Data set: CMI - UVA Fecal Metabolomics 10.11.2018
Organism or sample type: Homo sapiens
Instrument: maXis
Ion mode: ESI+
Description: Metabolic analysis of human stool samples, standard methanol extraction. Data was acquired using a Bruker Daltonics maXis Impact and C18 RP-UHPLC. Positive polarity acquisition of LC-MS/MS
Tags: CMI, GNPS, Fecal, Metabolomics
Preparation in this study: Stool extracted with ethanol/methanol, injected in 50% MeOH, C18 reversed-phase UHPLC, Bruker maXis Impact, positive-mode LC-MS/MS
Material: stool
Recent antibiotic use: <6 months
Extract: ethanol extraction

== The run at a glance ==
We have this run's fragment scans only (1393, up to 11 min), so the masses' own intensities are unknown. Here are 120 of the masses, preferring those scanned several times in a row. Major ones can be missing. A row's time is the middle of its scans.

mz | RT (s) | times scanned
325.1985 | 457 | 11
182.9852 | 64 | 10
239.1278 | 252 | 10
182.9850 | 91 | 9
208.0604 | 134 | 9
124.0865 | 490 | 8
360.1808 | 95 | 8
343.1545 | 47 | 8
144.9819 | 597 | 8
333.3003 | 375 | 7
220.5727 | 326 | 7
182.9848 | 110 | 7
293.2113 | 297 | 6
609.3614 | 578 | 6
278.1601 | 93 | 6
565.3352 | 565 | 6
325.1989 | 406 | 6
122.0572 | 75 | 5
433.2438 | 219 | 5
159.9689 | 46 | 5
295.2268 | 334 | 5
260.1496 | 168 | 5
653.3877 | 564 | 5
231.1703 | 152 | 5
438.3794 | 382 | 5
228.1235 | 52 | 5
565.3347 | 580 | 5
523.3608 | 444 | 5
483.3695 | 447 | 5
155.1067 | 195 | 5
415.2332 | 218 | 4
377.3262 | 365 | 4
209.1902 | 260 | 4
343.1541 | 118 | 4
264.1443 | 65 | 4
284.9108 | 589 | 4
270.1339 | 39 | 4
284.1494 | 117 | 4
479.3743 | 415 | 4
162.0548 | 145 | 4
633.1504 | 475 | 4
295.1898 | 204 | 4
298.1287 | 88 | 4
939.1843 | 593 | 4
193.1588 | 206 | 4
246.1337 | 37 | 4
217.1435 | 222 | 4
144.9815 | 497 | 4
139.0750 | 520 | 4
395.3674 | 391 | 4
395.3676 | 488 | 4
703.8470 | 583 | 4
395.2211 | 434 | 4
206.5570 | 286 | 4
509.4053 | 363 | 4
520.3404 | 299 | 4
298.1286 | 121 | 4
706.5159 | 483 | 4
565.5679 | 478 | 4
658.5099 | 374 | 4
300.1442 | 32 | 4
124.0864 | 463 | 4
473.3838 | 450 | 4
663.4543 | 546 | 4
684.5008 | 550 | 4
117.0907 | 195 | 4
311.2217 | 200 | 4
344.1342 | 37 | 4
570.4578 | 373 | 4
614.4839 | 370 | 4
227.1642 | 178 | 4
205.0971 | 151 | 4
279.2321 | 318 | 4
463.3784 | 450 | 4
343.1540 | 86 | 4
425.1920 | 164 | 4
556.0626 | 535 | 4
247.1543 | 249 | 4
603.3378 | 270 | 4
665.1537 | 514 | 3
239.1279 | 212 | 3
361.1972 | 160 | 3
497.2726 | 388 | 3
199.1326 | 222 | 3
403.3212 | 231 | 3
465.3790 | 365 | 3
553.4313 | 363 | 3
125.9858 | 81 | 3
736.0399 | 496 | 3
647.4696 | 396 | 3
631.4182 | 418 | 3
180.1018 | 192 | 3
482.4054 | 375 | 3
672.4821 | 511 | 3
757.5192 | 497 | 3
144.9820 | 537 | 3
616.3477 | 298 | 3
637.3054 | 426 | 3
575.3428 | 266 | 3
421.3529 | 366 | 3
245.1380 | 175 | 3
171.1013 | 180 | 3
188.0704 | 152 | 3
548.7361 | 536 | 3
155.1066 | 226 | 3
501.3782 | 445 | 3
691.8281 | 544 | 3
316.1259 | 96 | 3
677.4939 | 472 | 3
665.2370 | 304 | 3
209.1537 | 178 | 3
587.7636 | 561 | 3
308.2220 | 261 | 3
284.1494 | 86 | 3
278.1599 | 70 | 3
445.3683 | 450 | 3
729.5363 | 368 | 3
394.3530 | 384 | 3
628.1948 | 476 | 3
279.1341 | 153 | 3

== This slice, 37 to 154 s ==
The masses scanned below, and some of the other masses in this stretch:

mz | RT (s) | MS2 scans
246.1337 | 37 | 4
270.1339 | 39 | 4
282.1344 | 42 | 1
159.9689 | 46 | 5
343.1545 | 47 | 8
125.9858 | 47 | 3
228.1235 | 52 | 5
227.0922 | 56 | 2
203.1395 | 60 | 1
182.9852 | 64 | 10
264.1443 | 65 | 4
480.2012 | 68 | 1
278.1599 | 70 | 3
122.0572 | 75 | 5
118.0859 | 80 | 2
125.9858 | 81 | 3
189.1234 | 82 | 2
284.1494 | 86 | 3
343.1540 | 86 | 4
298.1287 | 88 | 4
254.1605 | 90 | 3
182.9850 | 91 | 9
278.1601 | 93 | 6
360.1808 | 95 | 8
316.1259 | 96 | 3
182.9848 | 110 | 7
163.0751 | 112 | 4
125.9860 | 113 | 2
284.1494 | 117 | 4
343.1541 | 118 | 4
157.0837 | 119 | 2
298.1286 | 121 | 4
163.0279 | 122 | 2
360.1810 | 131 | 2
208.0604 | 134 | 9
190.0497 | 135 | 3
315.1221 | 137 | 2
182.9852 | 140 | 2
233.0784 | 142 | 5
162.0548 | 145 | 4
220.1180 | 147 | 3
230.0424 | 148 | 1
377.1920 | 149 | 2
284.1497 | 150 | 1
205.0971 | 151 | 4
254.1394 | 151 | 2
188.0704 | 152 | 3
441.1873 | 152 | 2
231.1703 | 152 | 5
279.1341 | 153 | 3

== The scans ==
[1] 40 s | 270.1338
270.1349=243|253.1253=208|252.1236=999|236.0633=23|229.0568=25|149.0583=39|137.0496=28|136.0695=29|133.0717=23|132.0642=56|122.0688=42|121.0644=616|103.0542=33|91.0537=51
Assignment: Ion C13H20NO5+, likely [M+H]+ of C13H19NO5; structure open. (p = 0.95).
Assigned peaks: m/z 270.1349 precursor; m/z 252.1236 C13H18NO4+ loss of H2O; m/z 132.0642 C5H10NO3+ loss of C8H10O2; m/z 121.0644 C8H9O+ loss of C5H11NO4; m/z 91.0537 C7H7+ loss of C6H13NO5

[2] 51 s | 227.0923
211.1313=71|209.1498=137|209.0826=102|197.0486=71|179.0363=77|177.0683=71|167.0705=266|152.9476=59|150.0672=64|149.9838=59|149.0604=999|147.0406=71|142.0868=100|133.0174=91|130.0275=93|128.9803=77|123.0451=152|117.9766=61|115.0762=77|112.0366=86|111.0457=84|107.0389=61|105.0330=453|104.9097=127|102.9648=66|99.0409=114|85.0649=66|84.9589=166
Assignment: Ion formula C11H15O5+; adduct and structure open. (p = 0.93).
Assigned peaks: m/z 167.0705 C9H11O3+ loss of C2H4O2; m/z 149.0604 C9H9O2+ loss of C2H6O3; m/z 123.0451 C7H7O2+ loss of C4H8O3; m/z 115.0762 C6H11O2+ loss of C5H4O3; m/z 105.0330 C7H5O+ loss of C4H10O4; m/z 85.0649 C5H9O+ loss of C6H6O4

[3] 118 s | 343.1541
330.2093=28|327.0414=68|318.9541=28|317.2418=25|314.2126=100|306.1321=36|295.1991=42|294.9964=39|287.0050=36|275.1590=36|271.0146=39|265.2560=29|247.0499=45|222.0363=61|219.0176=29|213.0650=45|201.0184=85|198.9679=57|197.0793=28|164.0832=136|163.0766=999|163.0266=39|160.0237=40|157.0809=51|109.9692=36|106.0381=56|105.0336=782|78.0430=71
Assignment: Ion formula C20H23O5+; adduct and structure open. This scan alone may not settle the call.

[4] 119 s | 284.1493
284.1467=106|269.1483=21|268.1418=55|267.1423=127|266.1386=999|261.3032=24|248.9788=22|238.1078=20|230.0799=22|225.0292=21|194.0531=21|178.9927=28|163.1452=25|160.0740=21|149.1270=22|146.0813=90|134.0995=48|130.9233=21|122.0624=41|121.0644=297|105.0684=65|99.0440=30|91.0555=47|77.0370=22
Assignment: Ion C14H22NO5+, likely [M+H]+ of C14H21NO5; structure open. This scan alone may not settle the call. (p = 0.93).
Possible structures for C14H21NO5 [M+H]+ (probability): 3,4,5,6-tetrahydroxy-2-(2-phenylethylamino)hexanal, O=CC(NCCc1ccccc1)C(O)C(O)C(O)CO, p=0.13; OCC1OC(O)(CNCCc2ccccc2)C(O)C1O (in silico), p=0.05; OC1COC(O)(CNCCc2ccccc2)C(O)C1O (in silico), p=0.05; OCC1(O)OC(CNCCc2ccccc2)C(O)C1O, p=0.03; something else, p=0.74
Assigned peaks: m/z 284.1467 precursor; m/z 266.1386 C14H20NO4+ loss of H2O; m/z 146.0813 C6H12NO3+ loss of C8H10O2; m/z 121.0644 C8H9O+ loss of C6H13NO4

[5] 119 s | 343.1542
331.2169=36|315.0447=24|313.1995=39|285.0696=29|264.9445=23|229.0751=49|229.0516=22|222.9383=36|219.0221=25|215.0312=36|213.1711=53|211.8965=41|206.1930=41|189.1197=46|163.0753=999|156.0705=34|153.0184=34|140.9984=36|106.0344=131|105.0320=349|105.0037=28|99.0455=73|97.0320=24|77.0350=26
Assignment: Tentatively Di(propylene glycol) dibenzoate, CC(COCC(C)OC(=O)c1ccccc1)OC(=O)c1ccccc1 or a related isomer (C20H22O5, [M+H]+). This scan alone may not settle the call. (p = 0.69).
Possible structures for C20H22O5 [M+H]+ (probability): Di(propylene glycol) dibenzoate, CC(COCC(C)OC(=O)c1ccccc1)OC(=O)c1ccccc1, p=0.39; 3-(3-benzoyloxypropoxy)propyl benzoate, O=C(OCCCOCCCOC(=O)c1ccccc1)c1ccccc1, p=0.07; 2-(2-benzoyloxypropoxy)propyl benzoate, CC(COC(=O)c1ccccc1)OCC(C)OC(=O)c1ccccc1, p=0.06; something else, p=0.48
Assigned peaks: m/z 163.0753 C10H11O2+ loss of C10H12O3

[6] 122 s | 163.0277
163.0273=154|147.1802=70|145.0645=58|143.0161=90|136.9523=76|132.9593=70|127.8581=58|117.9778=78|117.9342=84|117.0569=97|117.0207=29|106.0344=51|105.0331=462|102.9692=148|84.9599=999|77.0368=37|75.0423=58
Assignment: Likely inorganic or metal-containing ion. (p = 0.80)

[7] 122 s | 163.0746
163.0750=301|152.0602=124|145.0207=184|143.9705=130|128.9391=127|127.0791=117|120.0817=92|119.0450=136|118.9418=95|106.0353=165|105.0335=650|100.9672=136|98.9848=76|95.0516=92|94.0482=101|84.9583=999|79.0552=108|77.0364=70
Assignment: Ion formula probably C10H11O2+. This scan alone may not settle the call. Much of the strong signal is not assigned to this ion.

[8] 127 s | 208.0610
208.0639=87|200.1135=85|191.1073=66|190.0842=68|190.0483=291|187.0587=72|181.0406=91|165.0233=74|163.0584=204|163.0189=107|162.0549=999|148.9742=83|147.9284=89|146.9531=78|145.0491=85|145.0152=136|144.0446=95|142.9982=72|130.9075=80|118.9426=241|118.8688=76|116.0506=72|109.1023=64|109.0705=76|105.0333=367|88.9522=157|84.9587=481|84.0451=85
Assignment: Ion C10H10NO4+, likely [M+H]+ of C10H9NO4; structure open. (p = 0.82).
Assigned peaks: m/z 190.0483 C10H8NO3+ loss of H2O; m/z 162.0549 C9H8NO2+ loss of CH2O2; m/z 144.0446 C9H6NO+ loss of CH2O2 + H2O; m/z 105.0333 C7H5O+ loss of C3H5NO3; m/z 84.0451 C4H6NO+ loss of C6H4O3

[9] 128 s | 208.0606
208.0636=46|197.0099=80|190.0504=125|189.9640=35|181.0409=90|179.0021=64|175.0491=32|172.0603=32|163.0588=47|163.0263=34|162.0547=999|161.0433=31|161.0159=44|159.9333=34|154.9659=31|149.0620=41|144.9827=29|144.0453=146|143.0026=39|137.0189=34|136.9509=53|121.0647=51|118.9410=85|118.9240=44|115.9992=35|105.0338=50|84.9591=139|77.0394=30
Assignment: Ion C10H10NO4+, likely [M+H]+ of C10H9NO4; structure open. (p = 0.86).
Assigned peaks: m/z 190.0504 C10H8NO3+ loss of H2O; m/z 162.0547 C9H8NO2+ loss of CH2O2; m/z 144.0453 C9H6NO+ loss of CH2O2 + H2O; m/z 121.0647 C8H9O+ loss of C2HNO3; m/z 105.0338 C7H5O+ loss of C3H5NO3

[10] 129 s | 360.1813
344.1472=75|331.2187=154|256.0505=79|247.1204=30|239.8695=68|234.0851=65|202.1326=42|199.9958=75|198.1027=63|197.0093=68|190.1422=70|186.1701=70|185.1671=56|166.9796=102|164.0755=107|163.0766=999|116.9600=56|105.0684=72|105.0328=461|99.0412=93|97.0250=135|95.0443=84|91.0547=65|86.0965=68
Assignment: Ion formula C20H26NO5+; adduct and structure open.

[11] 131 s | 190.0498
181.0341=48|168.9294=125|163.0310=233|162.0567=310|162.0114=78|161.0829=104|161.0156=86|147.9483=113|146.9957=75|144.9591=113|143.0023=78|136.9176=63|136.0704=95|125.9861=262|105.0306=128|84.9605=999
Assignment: Ion formula probably C10H8NO3+. This ion alone may not settle the call. Much of the strong signal is not assigned to this ion.

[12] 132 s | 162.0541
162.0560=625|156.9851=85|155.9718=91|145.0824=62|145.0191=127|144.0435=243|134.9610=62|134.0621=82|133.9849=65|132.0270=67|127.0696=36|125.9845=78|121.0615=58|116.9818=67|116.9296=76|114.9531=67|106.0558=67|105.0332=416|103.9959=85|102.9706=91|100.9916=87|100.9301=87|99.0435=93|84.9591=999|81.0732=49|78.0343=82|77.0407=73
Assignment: Ion formula probably C9H8NO2+. This scan alone may not settle the call.

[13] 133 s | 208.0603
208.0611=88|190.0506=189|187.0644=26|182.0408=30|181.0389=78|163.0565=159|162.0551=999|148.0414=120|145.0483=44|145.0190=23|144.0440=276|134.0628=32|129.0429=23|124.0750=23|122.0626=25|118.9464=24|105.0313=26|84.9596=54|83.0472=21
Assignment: Ion C10H10NO4+, likely [M+H]+ of C10H9NO4; structure open. This scan alone may not settle the call. (p = 0.93).
Possible structures for C10H9NO4 [M+H]+ (probability): 2-(7-hydroxy-2-oxo-1,3-dihydroindol-3-yl)acetic acid, O=C(O)CC1C(=O)Nc2c(O)cccc21, p=0.12; 2-(6-hydroxy-2-oxo-1,3-dihydroindol-3-yl)acetic acid, O=C(O)CC1C(=O)Nc2cc(O)ccc21, p=0.04; 2-(5-hydroxy-2-oxo-1,3-dihydroindol-3-yl)acetic acid, O=C(O)CC1C(=O)Nc2ccc(O)cc21 (in silico), p=0.03; something else, p=0.81
Assigned peaks: m/z 208.0611 precursor; m/z 190.0506 C10H8NO3+ loss of H2O; m/z 162.0551 C9H8NO2+ loss of CH2O2; m/z 144.0440 C9H6NO+ loss of CH2O2 + H2O

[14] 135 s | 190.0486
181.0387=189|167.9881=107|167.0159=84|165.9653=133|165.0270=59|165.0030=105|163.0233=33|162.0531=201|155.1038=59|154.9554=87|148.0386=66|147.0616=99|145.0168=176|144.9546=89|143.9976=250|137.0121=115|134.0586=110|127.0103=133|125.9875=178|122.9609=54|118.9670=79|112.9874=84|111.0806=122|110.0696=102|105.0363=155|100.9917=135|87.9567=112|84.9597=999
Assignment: Ion formula probably C10H8NO3+. This ion alone may not settle the call. Much of the strong signal is not assigned to this ion.

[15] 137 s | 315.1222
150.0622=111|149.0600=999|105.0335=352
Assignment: [M+H]+ of C18H18O5, probably Diethylene glycol dibenzoate, O=C(OCCOCCOC(=O)c1ccccc1)c1ccccc1. This scan alone may not settle the call. (p = 0.86).
Possible structures for C18H18O5 [M+H]+ (probability): Diethylene glycol dibenzoate, O=C(OCCOCCOC(=O)c1ccccc1)c1ccccc1, p=0.86; something else, p=0.14
Assigned peaks: m/z 149.0600 C9H9O2+ (*CCOC(=O)c1ccccc1); m/z 105.0335 C7H5O+ benzoyl

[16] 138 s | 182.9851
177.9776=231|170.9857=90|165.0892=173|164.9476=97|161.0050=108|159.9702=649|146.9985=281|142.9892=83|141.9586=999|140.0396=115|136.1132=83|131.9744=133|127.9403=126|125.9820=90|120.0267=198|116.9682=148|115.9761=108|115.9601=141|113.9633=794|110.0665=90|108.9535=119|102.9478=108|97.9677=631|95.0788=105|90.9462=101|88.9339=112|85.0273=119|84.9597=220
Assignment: Likely inorganic or metal-containing ion. This scan alone may not settle the call. (p = 0.77)

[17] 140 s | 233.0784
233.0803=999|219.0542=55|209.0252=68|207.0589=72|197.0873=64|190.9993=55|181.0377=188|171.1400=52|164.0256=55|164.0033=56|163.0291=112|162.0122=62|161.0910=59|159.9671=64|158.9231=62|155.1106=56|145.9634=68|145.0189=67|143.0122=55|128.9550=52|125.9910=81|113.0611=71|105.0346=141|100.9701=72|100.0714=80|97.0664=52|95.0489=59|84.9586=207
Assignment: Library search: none. No confident formula.

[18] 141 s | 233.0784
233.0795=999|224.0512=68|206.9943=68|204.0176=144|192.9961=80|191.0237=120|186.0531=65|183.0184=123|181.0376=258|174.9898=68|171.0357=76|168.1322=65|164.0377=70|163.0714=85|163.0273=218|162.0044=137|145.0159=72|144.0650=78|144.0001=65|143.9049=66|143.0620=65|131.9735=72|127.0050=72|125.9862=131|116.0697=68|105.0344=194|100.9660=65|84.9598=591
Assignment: Ion formula C11H14NaO4+; adduct and structure open. This ion alone may not settle the call. Much of the strong signal is not assigned to this ion.

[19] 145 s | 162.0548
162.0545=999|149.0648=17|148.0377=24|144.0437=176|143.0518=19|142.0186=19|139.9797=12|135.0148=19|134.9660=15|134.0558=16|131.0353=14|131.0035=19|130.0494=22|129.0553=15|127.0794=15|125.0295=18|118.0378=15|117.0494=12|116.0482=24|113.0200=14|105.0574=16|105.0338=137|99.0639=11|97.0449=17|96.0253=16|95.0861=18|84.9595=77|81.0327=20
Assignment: Ion formula C9H8NO2+; adduct and structure open. May be an in-source fragment. (p = 0.93).
Assigned peaks: m/z 162.0545 precursor; m/z 144.0437 C9H6NO+ loss of H2O; m/z 116.0482 C8H6N+ loss of CH2O2; m/z 105.0338 C7H5O+ loss of C2H3NO; m/z 81.0327 C5H5O+ loss of C4H3NO

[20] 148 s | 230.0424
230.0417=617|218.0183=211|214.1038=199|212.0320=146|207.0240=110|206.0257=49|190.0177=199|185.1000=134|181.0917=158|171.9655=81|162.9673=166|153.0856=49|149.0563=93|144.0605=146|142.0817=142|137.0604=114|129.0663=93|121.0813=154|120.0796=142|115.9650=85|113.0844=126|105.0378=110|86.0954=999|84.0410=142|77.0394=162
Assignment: Ion formula probably C10H9NNaO4+. This ion alone may not settle the call. Much of the strong signal is not assigned to this ion.

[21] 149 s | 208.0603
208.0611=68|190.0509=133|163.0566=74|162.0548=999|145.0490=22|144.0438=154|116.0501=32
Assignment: Ion C10H10NO4+, likely [M+H]+ of C10H9NO4; structure open. (p = 0.98).
Possible structures for C10H9NO4 [M+H]+ (probability): 2-(6-hydroxy-2-oxo-1,3-dihydroindol-3-yl)acetic acid, O=C(O)CC1C(=O)Nc2cc(O)ccc21, p=0.08; 2-(7-hydroxy-2-oxo-1,3-dihydroindol-3-yl)acetic acid, O=C(O)CC1C(=O)Nc2c(O)cccc21, p=0.07; 2-(5-hydroxy-2-oxo-1,3-dihydroindol-3-yl)acetic acid, O=C(O)CC1C(=O)Nc2ccc(O)cc21 (in silico), p=0.05; something else, p=0.80
Assigned peaks: m/z 208.0611 precursor; m/z 190.0509 C10H8NO3+ loss of H2O; m/z 162.0548 C9H8NO2+ loss of CH2O2; m/z 144.0438 C9H6NO+ loss of CH2O2 + H2O

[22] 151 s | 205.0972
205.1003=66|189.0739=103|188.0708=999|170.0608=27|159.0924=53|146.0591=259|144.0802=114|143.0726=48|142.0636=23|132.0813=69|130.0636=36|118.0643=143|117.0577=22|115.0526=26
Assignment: Tryptophan, C11H12N2O2, [M+H]+, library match (level 2). SMILES NC(Cc1c[nH]c2ccccc12)C(=O)O Ambiguous: O=C(O)CNCc1c[nH]c2ccccc12 fits too.
Assigned peaks: m/z 188.0708 C11H10NO2+ loss of NH3; m/z 170.0608 C11H8NO+ loss of H2O + NH3; m/z 159.0924 C10H11N2+ loss of CH2O2; m/z 146.0591 C9H8NO+ loss of C2H5NO; m/z 144.0802 C10H10N+ loss of CH3NO2; m/z 142.0636 C10H8N+ loss of CH5NO2; m/z 132.0813 C9H10N+ loss of C2H3NO2; m/z 130.0636 C9H8N+ loss of C2H5NO2; m/z 118.0643 C8H8N+ loss of C3H5NO2

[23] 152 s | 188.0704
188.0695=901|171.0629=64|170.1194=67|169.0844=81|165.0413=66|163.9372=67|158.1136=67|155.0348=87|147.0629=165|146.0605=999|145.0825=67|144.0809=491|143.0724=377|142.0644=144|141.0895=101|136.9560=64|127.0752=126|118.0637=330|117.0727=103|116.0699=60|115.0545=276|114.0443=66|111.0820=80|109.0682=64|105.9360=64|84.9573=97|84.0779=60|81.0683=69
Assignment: Elutes with scan 22, and together they fit one molecule, C11H12N2O2, as [M+H]+ there and [M+H-NH3]+ here. The ion is then C11H10NO2+.
Assigned peaks: m/z 188.0695 precursor; m/z 146.0605 C9H8NO+ loss of C2H2O; m/z 144.0809 C10H10N+ loss of CO2; m/z 143.0724 C10H9N+•; m/z 142.0644 C10H8N+ loss of CH2O2; m/z 118.0637 C8H8N+ loss of C3H2O2; m/z 115.0545 C9H7+ loss of C2H3NO2

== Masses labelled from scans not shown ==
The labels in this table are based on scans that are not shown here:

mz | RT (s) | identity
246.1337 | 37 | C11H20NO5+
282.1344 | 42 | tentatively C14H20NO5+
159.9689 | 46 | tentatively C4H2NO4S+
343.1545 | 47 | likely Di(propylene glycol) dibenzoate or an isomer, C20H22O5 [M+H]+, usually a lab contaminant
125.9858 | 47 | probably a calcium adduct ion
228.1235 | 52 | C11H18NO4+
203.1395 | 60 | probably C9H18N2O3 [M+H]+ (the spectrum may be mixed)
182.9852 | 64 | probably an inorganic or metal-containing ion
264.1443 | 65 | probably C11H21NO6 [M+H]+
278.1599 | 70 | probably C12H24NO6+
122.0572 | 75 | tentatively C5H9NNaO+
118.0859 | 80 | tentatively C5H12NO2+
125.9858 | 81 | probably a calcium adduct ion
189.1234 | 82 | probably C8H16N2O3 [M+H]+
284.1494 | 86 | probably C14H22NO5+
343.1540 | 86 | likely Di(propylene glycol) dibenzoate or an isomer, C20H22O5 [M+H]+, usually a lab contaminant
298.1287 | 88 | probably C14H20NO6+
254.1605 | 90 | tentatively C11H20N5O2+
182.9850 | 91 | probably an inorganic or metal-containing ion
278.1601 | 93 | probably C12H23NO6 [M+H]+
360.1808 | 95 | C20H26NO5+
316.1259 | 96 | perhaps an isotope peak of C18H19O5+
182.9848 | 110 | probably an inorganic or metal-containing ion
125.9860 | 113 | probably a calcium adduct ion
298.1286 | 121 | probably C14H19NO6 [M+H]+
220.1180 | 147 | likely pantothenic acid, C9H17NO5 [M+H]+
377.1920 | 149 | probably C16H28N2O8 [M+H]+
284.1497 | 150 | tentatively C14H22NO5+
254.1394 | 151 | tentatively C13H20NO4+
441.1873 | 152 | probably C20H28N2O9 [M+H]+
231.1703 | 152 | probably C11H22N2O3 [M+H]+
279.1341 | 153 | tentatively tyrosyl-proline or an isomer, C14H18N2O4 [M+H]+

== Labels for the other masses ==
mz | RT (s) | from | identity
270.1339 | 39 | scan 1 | probably C13H19NO5 [M+H]+
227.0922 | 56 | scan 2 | C11H15O5+
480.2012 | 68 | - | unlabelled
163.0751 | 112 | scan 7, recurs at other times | tentatively C10H11O2+ (the spectrum may be mixed) (perhaps background, or a peak's tail)
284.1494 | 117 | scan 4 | probably C14H21NO5 [M+H]+
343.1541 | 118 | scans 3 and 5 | tentatively Di(propylene glycol) dibenzoate or an isomer, C20H22O5 [M+H]+, usually a lab contaminant
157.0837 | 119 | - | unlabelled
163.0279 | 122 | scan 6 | probably an inorganic or metal-containing ion
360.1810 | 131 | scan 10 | probably C20H26NO5+
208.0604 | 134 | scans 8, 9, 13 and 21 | probably C10H9NO4 [M+H]+
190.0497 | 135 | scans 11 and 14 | tentatively C10H8NO3+ (the spectrum may be mixed)
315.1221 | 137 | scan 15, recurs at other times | likely Diethylene glycol dibenzoate, C18H18O5 [M+H]+, usually a lab contaminant (perhaps background, or a peak's tail)
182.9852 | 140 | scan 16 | probably an inorganic or metal-containing ion
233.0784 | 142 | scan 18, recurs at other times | probably C11H14NaO4+ (the spectrum may be mixed) (perhaps background, or a peak's tail)
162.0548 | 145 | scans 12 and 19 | tentatively C9H8NO2+
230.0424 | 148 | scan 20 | tentatively C10H9NNaO4+ (the spectrum may be mixed)
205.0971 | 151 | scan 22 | putatively Tryptophan or an isomer, C11H12N2O2 [M+H]+
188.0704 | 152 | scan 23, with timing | probably [M+H-NH3]+ of the molecule that gives 205.0971 (putatively Tryptophan or an isomer)

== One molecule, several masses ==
- At 151 s, 2 masses probably come from one molecule, putatively Tryptophan or an isomer (C11H12N2O2): 205.0971 [M+H]+ and 188.0704 [M+H-NH3]+.